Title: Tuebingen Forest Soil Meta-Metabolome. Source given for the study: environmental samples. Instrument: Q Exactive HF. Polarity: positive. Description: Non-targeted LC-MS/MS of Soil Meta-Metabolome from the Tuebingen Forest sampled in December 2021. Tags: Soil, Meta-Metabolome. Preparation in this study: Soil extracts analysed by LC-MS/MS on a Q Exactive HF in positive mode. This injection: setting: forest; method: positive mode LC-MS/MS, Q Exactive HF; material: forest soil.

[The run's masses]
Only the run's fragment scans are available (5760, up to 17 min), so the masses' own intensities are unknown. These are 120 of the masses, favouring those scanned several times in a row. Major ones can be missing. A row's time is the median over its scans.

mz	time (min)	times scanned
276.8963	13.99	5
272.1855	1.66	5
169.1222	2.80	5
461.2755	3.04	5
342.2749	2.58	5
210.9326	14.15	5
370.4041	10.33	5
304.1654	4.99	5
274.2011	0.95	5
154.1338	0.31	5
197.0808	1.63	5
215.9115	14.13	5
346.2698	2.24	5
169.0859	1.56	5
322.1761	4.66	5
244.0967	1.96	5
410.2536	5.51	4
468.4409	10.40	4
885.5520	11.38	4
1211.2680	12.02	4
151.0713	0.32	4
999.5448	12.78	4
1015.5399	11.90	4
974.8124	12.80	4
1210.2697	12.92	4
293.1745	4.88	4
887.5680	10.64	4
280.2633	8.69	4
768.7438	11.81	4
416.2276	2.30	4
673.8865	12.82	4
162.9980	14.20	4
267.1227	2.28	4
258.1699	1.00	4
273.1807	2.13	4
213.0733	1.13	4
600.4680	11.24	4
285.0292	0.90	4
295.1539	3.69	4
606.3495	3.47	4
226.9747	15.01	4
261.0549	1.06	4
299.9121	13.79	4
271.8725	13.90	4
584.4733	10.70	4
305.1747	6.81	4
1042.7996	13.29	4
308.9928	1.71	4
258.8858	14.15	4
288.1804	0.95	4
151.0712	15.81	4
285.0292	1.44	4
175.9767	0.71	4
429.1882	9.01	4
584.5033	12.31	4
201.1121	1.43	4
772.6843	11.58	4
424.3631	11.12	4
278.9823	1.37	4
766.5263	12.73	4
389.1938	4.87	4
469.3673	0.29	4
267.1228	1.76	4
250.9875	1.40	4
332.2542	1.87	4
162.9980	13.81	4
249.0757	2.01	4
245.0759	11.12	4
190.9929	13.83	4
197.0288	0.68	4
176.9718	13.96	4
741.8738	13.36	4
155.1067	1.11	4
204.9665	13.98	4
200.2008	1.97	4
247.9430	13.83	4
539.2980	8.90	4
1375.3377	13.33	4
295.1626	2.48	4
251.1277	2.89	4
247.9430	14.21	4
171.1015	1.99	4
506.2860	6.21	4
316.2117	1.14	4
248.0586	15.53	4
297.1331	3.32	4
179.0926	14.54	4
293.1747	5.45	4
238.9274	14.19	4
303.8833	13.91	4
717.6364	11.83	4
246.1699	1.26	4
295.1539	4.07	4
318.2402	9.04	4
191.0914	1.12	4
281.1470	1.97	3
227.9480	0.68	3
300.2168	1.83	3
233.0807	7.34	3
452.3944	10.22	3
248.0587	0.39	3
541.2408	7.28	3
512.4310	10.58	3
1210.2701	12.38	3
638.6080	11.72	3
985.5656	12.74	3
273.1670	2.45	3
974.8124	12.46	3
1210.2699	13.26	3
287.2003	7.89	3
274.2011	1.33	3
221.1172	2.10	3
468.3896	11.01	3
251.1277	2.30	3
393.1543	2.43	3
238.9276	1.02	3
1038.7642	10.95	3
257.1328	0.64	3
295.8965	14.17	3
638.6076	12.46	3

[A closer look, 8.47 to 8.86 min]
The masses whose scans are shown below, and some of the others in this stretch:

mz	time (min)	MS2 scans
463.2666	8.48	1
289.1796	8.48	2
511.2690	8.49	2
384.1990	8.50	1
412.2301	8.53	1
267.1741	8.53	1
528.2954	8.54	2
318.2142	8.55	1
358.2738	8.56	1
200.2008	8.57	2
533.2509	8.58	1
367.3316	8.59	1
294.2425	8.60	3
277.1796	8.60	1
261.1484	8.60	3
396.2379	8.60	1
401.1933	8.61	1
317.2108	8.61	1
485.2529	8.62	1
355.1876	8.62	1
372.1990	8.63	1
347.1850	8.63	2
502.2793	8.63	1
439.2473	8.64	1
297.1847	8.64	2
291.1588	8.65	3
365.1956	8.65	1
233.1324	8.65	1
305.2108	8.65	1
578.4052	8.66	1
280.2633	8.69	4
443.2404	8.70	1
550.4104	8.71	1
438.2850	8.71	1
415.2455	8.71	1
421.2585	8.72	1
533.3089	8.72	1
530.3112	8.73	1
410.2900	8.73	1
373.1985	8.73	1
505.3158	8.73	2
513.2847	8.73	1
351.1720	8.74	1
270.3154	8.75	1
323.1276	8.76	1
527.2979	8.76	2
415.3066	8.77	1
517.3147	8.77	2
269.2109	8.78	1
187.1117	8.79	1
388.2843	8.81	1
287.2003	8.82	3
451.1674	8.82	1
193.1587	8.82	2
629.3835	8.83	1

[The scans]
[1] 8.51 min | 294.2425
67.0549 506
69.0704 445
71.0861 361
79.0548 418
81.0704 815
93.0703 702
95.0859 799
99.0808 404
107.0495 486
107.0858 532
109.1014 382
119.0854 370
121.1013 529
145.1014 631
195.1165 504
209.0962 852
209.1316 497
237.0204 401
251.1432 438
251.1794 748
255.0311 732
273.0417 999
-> Ion formula C18H32NO2+; adduct and structure open. Estimated probability 0.99.
Fragment ions:
  67.0549 C5H7+
  69.0704 C5H9+
  71.0861 C5H11+
  79.0548 C6H7+
  81.0704 C6H9+
  93.0703 C7H9+
  95.0859 C7H11+
  99.0808 C6H11O+
  107.0495 C7H7O+
  107.0858 C8H11+
  109.1014 C8H13+
  119.0854 C9H11+
Chance of each structure for C18H28O2 [M+NH4]+:
  19 norandrosterone, CC12CCC3C4CCC(O)CC4CCC3C1CCC2=O: 0.24
  Bolandiol, CC12CCC3C4CCC(O)C=C4CCC3C1CCC2O: 0.08
  19-Nor-5-androstenediol, CC12CCC3C4CCC(O)CC4=CCC3C1CCC2O: 0.05
  other: 0.63

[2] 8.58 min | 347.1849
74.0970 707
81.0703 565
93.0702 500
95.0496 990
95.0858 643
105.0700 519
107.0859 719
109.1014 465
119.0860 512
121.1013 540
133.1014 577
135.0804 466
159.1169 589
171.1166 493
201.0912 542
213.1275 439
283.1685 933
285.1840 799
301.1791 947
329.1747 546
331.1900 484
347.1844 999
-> Ion formula C20H27O5+; adduct and structure open. Estimated probability 1.00.
Fragment ions:
  81.0703 C6H9+
  93.0702 C7H9+
  95.0496 C6H7O+
  95.0858 C7H11+
  105.0700 C8H9+
  107.0859 C8H11+
  109.1014 C8H13+
  119.0860 C9H11+
  171.1166 C13H15+
  201.0912 C13H13O2+
  213.1275 C15H17O+
  329.1747 C20H25O4+ loss of H2O
  347.1844 C20H27O5+ (precursor)

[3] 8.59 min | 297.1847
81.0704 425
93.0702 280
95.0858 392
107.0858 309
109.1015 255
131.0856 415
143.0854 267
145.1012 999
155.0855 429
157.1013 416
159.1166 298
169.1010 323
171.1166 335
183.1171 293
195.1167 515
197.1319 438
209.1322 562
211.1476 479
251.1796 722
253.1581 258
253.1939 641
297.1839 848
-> Ion formula C20H25O2+; adduct and structure open. Estimated probability 1.00.
Fragment ions:
  81.0704 C6H9+
  93.0702 C7H9+
  95.0858 C7H11+
  107.0858 C8H11+
  109.1015 C8H13+
  143.0854 C11H11+
  155.0855 C12H11+
  157.1013 C12H13+
  169.1010 C13H13+
  171.1166 C13H15+
  183.1171 C14H15+
  195.1167 C15H15+
  209.1322 C16H17+ loss of C4H8O2
  251.1796 C19H23+ loss of CH2O2
  297.1839 C20H25O2+ (precursor)

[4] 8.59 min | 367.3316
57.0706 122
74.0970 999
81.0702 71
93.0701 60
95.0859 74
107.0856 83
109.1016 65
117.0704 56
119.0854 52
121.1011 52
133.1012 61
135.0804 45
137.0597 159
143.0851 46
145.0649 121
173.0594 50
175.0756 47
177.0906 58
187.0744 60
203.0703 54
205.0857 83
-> Tentatively the lipid FA 18:3;O amide of isobutylamine (C22H39NO2, [M+NH4]+). Estimated probability 0.54.
Fragment ions:
  57.0706 C4H9+
  74.0970 C4H12N+
  81.0702 C6H9+
  93.0701 C7H9+
  95.0859 C7H11+
  107.0856 C8H11+
  109.1016 C8H13+
  117.0704 C9H9+
  119.0854 C9H11+
  137.0597 C8H9O2+
  143.0851 C11H11+
  145.0649 C10H9O+
  177.0906 C11H13O2+

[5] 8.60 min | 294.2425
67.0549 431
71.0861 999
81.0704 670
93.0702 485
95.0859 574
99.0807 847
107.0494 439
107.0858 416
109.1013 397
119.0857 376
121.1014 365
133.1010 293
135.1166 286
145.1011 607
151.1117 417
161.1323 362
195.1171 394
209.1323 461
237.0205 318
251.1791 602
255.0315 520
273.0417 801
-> Ion formula C18H32NO2+; adduct and structure open. Estimated probability 0.98.
Fragment ions:
  67.0549 C5H7+
  71.0861 C5H11+
  81.0704 C6H9+
  93.0702 C7H9+
  95.0859 C7H11+
  99.0807 C6H11O+
  107.0494 C7H7O+
  107.0858 C8H11+
  109.1013 C8H13+
  119.0857 C9H11+
  135.1166 C10H15+
  151.1117 C10H15O+
  161.1323 C12H17+
Chance of each structure for C18H28O2 [M+NH4]+:
  octadeca-7,9,11-triene-6,13-dione, CCCCCC(=O)C=CC=CC=CC(=O)CCCCC: 0.24
  other: 0.76

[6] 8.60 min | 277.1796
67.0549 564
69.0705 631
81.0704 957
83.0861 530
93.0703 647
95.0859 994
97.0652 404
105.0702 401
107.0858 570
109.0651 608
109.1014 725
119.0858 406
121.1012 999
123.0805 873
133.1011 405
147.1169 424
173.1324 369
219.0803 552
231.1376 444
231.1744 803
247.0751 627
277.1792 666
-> Ion formula C17H25O3+; adduct and structure open. Estimated probability 0.99.
Fragment ions:
  67.0549 C5H7+
  69.0705 C5H9+
  81.0704 C6H9+
  83.0861 C6H11+
  93.0703 C7H9+
  95.0859 C7H11+
  97.0652 C6H9O+
  105.0702 C8H9+
  107.0858 C8H11+
  109.0651 C7H9O+
  109.1014 C8H13+
  119.0858 C9H11+
  147.1169 C11H15+
  173.1324 C13H17+
  231.1376 C15H19O2+ loss of C2H6O
  231.1744 C16H23O+ loss of CH2O2
  277.1792 C17H25O3+ (precursor)
Chance of each structure for C17H24O3 [M+H]+:
  13-Keto-8(14)-Podocarpen-18-oic acid, CC1(C(=O)O)CCCC2(C)C3CCC(=O)C=C3CCC12: 0.10
  other: 0.90

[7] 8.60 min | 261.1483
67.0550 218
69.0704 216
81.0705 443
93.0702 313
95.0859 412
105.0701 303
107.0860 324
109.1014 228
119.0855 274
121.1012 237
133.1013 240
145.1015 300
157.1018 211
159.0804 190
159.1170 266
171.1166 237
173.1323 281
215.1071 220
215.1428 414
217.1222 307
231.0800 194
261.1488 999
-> Ion formula C16H21O3+; adduct and structure open. Estimated probability 1.00.
Fragment ions:
  67.0550 C5H7+
  69.0704 C5H9+
  81.0705 C6H9+
  93.0702 C7H9+
  95.0859 C7H11+
  105.0701 C8H9+
  107.0860 C8H11+
  109.1014 C8H13+
  119.0855 C9H11+
  157.1018 C12H13+
  159.0804 C11H11O+
  171.1166 C13H15+ loss of C3H6O3
  173.1323 C13H17+ loss of C3H4O3
  215.1071 C14H15O2+ loss of C2H6O
  215.1428 C15H19O+ loss of CH2O2
  217.1222 C14H17O2+ loss of C2H4O
  261.1488 C16H21O3+ (precursor)

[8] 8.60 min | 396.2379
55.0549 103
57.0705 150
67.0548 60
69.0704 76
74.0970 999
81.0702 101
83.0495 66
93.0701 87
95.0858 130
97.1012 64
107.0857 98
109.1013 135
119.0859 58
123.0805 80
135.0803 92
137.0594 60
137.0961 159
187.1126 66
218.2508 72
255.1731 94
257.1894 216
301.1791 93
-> Ion formula probably C21H34NO6+. Estimated probability 0.84.
Fragment ions:
  55.0549 C4H7+
  57.0705 C4H9+
  67.0548 C5H7+
  69.0704 C5H9+
  81.0702 C6H9+
  83.0495 C5H7O+
  93.0701 C7H9+
  95.0858 C7H11+
  97.1012 C7H13+
  107.0857 C8H11+
  109.1013 C8H13+
  119.0859 C9H11+
  137.0594 C8H9O2+
  137.0961 C9H13O+
  187.1126 C13H15O+

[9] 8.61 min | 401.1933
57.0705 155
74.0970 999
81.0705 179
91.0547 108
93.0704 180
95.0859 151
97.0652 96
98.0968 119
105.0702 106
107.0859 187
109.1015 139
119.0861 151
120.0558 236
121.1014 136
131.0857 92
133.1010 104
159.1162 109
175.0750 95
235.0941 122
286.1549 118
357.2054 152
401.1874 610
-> Mass differences fit CO2 to 357.2054. Fragments with one fitting formula: 120.0558 C6H6N3+, 119.0861 C9H11+, 109.1015 C8H13+, 107.0859 C8H11+, 105.0702 C8H9+, 98.0968 C6H12N+, 97.0652 C6H9O+, 95.0859 C7H11+, 93.0704 C7H9+, 91.0547 C7H7+, 81.0705 C6H9+, 74.0970 C4H12N+, 57.0705 C4H9+.

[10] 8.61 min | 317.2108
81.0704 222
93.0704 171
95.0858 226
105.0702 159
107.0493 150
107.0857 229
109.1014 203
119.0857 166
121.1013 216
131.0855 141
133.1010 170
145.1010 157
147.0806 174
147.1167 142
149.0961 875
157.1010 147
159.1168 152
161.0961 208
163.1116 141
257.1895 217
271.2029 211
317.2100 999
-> Likely formula C20H28O3 ([M+H]+, ion C20H29O3+). Estimated probability 0.95.
Fragment ions:
  81.0704 C6H9+
  93.0704 C7H9+
  95.0858 C7H11+
  105.0702 C8H9+
  107.0493 C7H7O+
  107.0857 C8H11+
  109.1014 C8H13+
  119.0857 C9H11+
  147.1167 C11H15+
  157.1010 C12H13+
  161.0961 C11H13O+
  163.1116 C11H15O+
  317.2100 C20H29O3+ (precursor)
Chance of each structure for C20H28O3 [M+H]+:
  CC(C)C1C=CC2=C(CCC3C(C)(C(=O)O)CCCC23C)C1=O: 0.29
  C=CC1(C)CC2CCC3C(C)(C(=O)O)CCCC3(C)C2=CC1=O: 0.13
  CC(C)C1=CC2=CCC3C(C)(C(=O)O)CCCC3(C)C2CC1=O: 0.11
  C=C1C(=O)C23CCC1CC2C1(C)CCCC(C)(C(=O)O)C1CC3: 0.07
  CC1=CC23CCC4C(C)(C(=O)O)CCCC4(C)C2CC1C(=O)C3: 0.04
  other: 0.36

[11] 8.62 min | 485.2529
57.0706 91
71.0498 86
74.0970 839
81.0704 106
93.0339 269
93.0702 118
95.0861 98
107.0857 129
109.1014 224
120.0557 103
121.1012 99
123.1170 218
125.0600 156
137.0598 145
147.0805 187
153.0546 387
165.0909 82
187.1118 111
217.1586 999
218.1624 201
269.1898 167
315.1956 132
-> Ion formula probably C28H37O7+. Estimated probability 0.64.
Fragment ions:
  57.0706 C4H9+
  71.0498 C4H7O+
  81.0704 C6H9+
  93.0339 C6H5O+
  93.0702 C7H9+
  95.0861 C7H11+
  107.0857 C8H11+
  109.1014 C8H13+
  123.1170 C9H15+
  125.0600 C7H9O2+
  137.0598 C8H9O2+
  153.0546 C8H9O3+
  165.0909 C10H13O2+
  187.1118 C13H15O+
  217.1586 C15H21O+
  269.1898 C19H25O+
  315.1956 C20H27O3+

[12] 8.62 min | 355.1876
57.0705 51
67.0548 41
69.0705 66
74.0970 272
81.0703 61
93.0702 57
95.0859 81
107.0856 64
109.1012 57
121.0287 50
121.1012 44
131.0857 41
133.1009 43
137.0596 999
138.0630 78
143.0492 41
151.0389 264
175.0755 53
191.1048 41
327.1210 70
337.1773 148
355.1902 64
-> Likely formula C20H28O4 ([M+Na]+, ion C20H28NaO4+). Estimated probability 0.95.
Fragment ions:
  57.0705 C4H9+
  67.0548 C5H7+
  69.0705 C5H9+
  81.0703 C6H9+
  93.0702 C7H9+
  95.0859 C7H11+
  107.0856 C8H11+
  109.1012 C8H13+
  121.0287 C7H5O2+
  137.0596 C8H9O2+
  143.0492 C10H7O+
  151.0389 C8H7O3+
  175.0755 C11H11O2+
  191.1048 C10H16NaO2+
  337.1773 C20H26NaO3+ loss of H2O
  355.1902 C20H28NaO4+ (precursor)

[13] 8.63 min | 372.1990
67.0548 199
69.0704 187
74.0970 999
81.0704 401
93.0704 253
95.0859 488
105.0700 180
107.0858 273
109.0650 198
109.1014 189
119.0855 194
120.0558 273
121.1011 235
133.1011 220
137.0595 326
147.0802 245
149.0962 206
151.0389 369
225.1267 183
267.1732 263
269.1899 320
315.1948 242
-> Fragments with one fitting formula: 151.0389 C8H7O3+, 120.0558 C6H6N3+, 119.0855 C9H11+, 109.1014 C8H13+, 109.0650 C7H9O+, 107.0858 C8H11+, 105.0700 C8H9+, 95.0859 C7H11+, 93.0704 C7H9+, 81.0704 C6H9+, 74.0970 C4H12N+, 69.0704 C5H9+, 67.0548 C5H7+. Tentative formulas, best first: C22H30NO2S+, score 0.27.

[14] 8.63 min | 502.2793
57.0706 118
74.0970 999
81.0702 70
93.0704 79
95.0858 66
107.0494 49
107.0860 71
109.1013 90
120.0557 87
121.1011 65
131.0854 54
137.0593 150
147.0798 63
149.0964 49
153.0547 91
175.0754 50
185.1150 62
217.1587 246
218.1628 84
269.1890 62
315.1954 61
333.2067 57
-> Fragments with one fitting formula: 153.0547 C8H9O3+, 120.0557 C6H6N3+, 109.1013 C8H13+, 107.0860 C8H11+, 95.0858 C7H11+, 93.0704 C7H9+, 81.0702 C6H9+, 74.0970 C4H12N+.

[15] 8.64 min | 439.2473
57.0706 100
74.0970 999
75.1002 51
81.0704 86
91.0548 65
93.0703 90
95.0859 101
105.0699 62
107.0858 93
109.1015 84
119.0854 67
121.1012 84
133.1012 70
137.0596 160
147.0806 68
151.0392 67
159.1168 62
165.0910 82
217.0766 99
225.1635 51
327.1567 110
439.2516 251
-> Fragments with one fitting formula: 119.0854 C9H11+, 109.1015 C8H13+, 107.0858 C8H11+, 105.0699 C8H9+, 95.0859 C7H11+, 93.0703 C7H9+, 91.0548 C7H7+, 81.0704 C6H9+, 74.0970 C4H12N+. Tentative formulas, best first: C19H39N2O7S+, score 0.10.

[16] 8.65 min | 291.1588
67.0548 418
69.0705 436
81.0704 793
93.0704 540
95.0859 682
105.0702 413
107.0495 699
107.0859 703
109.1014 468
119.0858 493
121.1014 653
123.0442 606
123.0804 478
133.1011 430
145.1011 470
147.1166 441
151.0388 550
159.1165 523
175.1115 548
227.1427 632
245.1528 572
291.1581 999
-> Ion formula C17H23O4+; adduct and structure open. Estimated probability 0.99.
Fragment ions:
  67.0548 C5H7+
  69.0705 C5H9+
  81.0704 C6H9+
  93.0704 C7H9+
  95.0859 C7H11+
  105.0702 C8H9+
  107.0495 C7H7O+
  107.0859 C8H11+
  109.1014 C8H13+
  119.0858 C9H11+
  123.0442 C7H7O2+
  147.1166 C11H15+
  151.0388 C8H7O3+
  175.1115 C12H15O+
  227.1427 C16H19O+ loss of CH2O2 + H2O
  291.1581 C17H23O4+ (precursor)

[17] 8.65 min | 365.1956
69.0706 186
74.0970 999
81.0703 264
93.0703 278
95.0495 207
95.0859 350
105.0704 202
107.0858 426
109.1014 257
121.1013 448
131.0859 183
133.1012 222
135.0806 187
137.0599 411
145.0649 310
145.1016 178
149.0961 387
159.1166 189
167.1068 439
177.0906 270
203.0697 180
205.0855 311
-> Likely formula C20H28O6 ([M+H]+, ion C20H29O6+). Estimated probability 0.84.
Fragment ions:
  69.0706 C5H9+
  81.0703 C6H9+
  93.0703 C7H9+
  95.0495 C6H7O+
  95.0859 C7H11+
  105.0704 C8H9+
  107.0858 C8H11+
  109.1014 C8H13+
  137.0599 C8H9O2+
  145.0649 C10H9O+
  167.1068 C10H15O2+
  177.0906 C11H13O2+
  203.0697 C12H11O3+
  205.0855 C12H13O3+

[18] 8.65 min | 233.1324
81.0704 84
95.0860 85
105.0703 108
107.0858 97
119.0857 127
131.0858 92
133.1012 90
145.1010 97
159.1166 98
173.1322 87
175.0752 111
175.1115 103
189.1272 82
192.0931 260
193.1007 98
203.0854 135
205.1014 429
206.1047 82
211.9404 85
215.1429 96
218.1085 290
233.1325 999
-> Ion formula probably C18H17+. Estimated probability 0.65.
Fragment ions:
  81.0704 C6H9+
  95.0860 C7H11+
  105.0703 C8H9+
  107.0858 C8H11+
  119.0857 C9H11+
  192.0931 C15H12+•
  193.1007 C15H13+ loss of C3H4
  203.0854 C16H11+ loss of C2H6
  205.1014 C16H13+ loss of C2H4
  233.1325 C18H17+ (precursor)

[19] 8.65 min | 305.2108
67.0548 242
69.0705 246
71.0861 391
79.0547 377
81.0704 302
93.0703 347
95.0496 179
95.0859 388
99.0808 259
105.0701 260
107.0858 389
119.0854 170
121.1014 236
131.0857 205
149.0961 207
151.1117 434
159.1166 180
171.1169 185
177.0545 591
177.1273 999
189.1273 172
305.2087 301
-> Ion formula C19H29O3+; adduct and structure open. Estimated probability 0.99.
Fragment ions:
  67.0548 C5H7+
  69.0705 C5H9+
  71.0861 C5H11+
  79.0547 C6H7+
  81.0704 C6H9+
  93.0703 C7H9+
  95.0496 C6H7O+
  95.0859 C7H11+
  99.0808 C6H11O+
  105.0701 C8H9+
  107.0858 C8H11+
  119.0854 C9H11+
  151.1117 C10H15O+
  171.1169 C13H15+
  177.0545 C10H9O3+
  177.1273 C12H17O+
  189.1273 C13H17O+
  305.2087 C19H29O3+ (precursor)

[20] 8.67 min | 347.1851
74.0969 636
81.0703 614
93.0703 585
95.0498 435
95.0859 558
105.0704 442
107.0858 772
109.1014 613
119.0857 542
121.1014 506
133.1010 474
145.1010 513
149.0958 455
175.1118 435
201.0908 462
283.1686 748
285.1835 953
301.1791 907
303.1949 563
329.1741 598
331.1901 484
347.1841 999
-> Ion formula C20H27O5+; adduct and structure open. Estimated probability 0.99.
Fragment ions:
  81.0703 C6H9+
  93.0703 C7H9+
  95.0498 C6H7O+
  95.0859 C7H11+
  105.0704 C8H9+
  107.0858 C8H11+
  109.1014 C8H13+
  119.0857 C9H11+
  175.1118 C12H15O+
  201.0908 C13H13O2+
  347.1841 C20H27O5+ (precursor)

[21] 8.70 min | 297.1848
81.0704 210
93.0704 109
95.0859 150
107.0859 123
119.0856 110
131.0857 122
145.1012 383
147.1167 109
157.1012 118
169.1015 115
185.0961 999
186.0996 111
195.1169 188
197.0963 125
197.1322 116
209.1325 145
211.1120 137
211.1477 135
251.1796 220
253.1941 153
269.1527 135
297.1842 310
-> Ion formula C20H25O2+; adduct and structure open. Estimated probability 0.99.
Fragment ions:
  81.0704 C6H9+
  93.0704 C7H9+
  95.0859 C7H11+
  107.0859 C8H11+
  119.0856 C9H11+
  147.1167 C11H15+
  157.1012 C12H13+
  169.1015 C13H13+
  185.0961 C13H13O+
  195.1169 C15H15+
  197.0963 C14H13O+
  197.1322 C15H17+
  209.1325 C16H17+ loss of C4H8O2
  211.1120 C15H15O+ loss of C5H10O
  211.1477 C16H19+ loss of C4H6O2
  251.1796 C19H23+ loss of CH2O2
  297.1842 C20H25O2+ (precursor)

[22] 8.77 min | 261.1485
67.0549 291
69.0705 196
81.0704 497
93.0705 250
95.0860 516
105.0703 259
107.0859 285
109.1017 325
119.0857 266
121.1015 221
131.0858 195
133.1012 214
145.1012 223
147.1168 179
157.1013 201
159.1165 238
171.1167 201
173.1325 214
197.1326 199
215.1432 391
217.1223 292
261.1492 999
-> Ion formula C16H21O3+; adduct and structure open. Estimated probability 1.00.
Fragment ions:
  67.0549 C5H7+
  69.0705 C5H9+
  81.0704 C6H9+
  93.0705 C7H9+
  95.0860 C7H11+
  105.0703 C8H9+
  107.0859 C8H11+
  109.1017 C8H13+
  119.0857 C9H11+
  147.1168 C11H15+
  157.1013 C12H13+
  171.1167 C13H15+ loss of C3H6O3
  173.1325 C13H17+ loss of C3H4O3
  197.1326 C15H17+ loss of CH2O2 + H2O
  215.1432 C15H19O+ loss of CH2O2
  217.1223 C14H17O2+ loss of C2H4O
  261.1492 C16H21O3+ (precursor)

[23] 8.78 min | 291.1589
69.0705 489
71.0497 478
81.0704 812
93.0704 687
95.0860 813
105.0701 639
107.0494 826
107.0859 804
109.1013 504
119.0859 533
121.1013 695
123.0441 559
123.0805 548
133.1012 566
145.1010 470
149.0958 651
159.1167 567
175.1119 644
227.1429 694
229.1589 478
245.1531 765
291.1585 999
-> Ion formula C17H23O4+; adduct and structure open. Estimated probability 0.99.
Fragment ions:
  69.0705 C5H9+
  71.0497 C4H7O+
  81.0704 C6H9+
  93.0704 C7H9+
  95.0860 C7H11+
  105.0701 C8H9+
  107.0494 C7H7O+
  107.0859 C8H11+
  109.1013 C8H13+
  119.0859 C9H11+
  123.0441 C7H7O2+
  175.1119 C12H15O+
  227.1429 C16H19O+ loss of CH2O2 + H2O
  229.1589 C16H21O+ loss of CH2O3
  291.1585 C17H23O4+ (precursor)

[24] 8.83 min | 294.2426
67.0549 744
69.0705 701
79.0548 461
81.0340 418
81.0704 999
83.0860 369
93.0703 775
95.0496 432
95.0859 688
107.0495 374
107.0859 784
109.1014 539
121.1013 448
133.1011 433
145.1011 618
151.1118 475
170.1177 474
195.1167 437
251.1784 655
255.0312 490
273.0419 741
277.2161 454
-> Ion formula C18H32NO2+; adduct and structure open. Estimated probability 1.00.
Fragment ions:
  67.0549 C5H7+
  69.0705 C5H9+
  79.0548 C6H7+
  81.0340 C5H5O+
  81.0704 C6H9+
  83.0860 C6H11+
  93.0703 C7H9+
  95.0496 C6H7O+
  95.0859 C7H11+
  107.0495 C7H7O+
  107.0859 C8H11+
  109.1014 C8H13+
  151.1118 C10H15O+
  170.1177 C9H16NO2+
  277.2161 C18H29O2+ loss of NH3

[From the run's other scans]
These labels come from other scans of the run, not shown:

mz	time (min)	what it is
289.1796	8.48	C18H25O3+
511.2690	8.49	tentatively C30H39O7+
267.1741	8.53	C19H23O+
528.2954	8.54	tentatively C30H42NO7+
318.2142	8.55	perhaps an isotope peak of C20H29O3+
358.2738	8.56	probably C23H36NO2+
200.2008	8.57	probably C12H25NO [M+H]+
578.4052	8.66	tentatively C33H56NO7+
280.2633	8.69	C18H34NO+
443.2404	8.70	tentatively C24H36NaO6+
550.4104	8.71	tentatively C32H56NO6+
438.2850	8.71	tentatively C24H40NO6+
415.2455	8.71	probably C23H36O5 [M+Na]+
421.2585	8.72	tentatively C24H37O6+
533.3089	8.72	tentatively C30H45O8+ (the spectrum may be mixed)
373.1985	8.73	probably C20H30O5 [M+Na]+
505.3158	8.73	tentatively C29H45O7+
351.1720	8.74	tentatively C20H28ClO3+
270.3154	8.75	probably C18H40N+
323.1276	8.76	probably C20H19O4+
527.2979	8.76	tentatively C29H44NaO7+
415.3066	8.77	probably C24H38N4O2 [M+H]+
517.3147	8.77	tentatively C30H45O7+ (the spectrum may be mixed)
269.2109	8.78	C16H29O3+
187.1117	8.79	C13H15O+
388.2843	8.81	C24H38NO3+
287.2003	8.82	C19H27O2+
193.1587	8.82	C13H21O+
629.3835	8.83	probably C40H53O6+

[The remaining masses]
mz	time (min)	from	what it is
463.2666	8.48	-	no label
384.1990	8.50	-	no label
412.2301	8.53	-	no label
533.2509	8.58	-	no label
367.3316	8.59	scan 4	tentatively FA 18:3;O amide of isobutylamine, C22H39NO2 [M+NH4]+
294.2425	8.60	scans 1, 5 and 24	C18H32NO2+
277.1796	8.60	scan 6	C17H25O3+
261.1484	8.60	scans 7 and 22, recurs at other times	C16H21O3+ (perhaps background, or a peak's tail)
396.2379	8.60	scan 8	tentatively C21H34NO6+
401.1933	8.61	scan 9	no label
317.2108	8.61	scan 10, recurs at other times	probably C20H28O3 [M+H]+ (perhaps background, or a peak's tail)
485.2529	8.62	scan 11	tentatively C28H37O7+
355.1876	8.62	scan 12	probably C20H28O4 [M+Na]+
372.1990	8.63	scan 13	no label
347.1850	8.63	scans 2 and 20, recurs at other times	C20H27O5+ (perhaps background, or a peak's tail)
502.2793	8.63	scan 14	no label
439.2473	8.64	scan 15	no label
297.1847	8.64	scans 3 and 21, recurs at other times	C20H25O2+ (perhaps background, or a peak's tail)
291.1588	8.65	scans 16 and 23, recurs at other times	C17H23O4+ (perhaps background, or a peak's tail)
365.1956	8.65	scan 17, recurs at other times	probably C20H28O6 [M+H]+ (perhaps background, or a peak's tail)
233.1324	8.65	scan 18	tentatively C18H17+
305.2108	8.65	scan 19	C19H29O3+
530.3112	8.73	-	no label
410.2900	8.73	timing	probably [M+NH4]+ of the molecule that gives 415.2455 (C23H36O5)
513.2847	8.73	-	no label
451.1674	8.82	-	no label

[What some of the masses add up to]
- At 8.71 min, 2 masses probably come from one molecule, C23H36O5: 415.2455 [M+Na]+ and 410.2900 [M+NH4]+.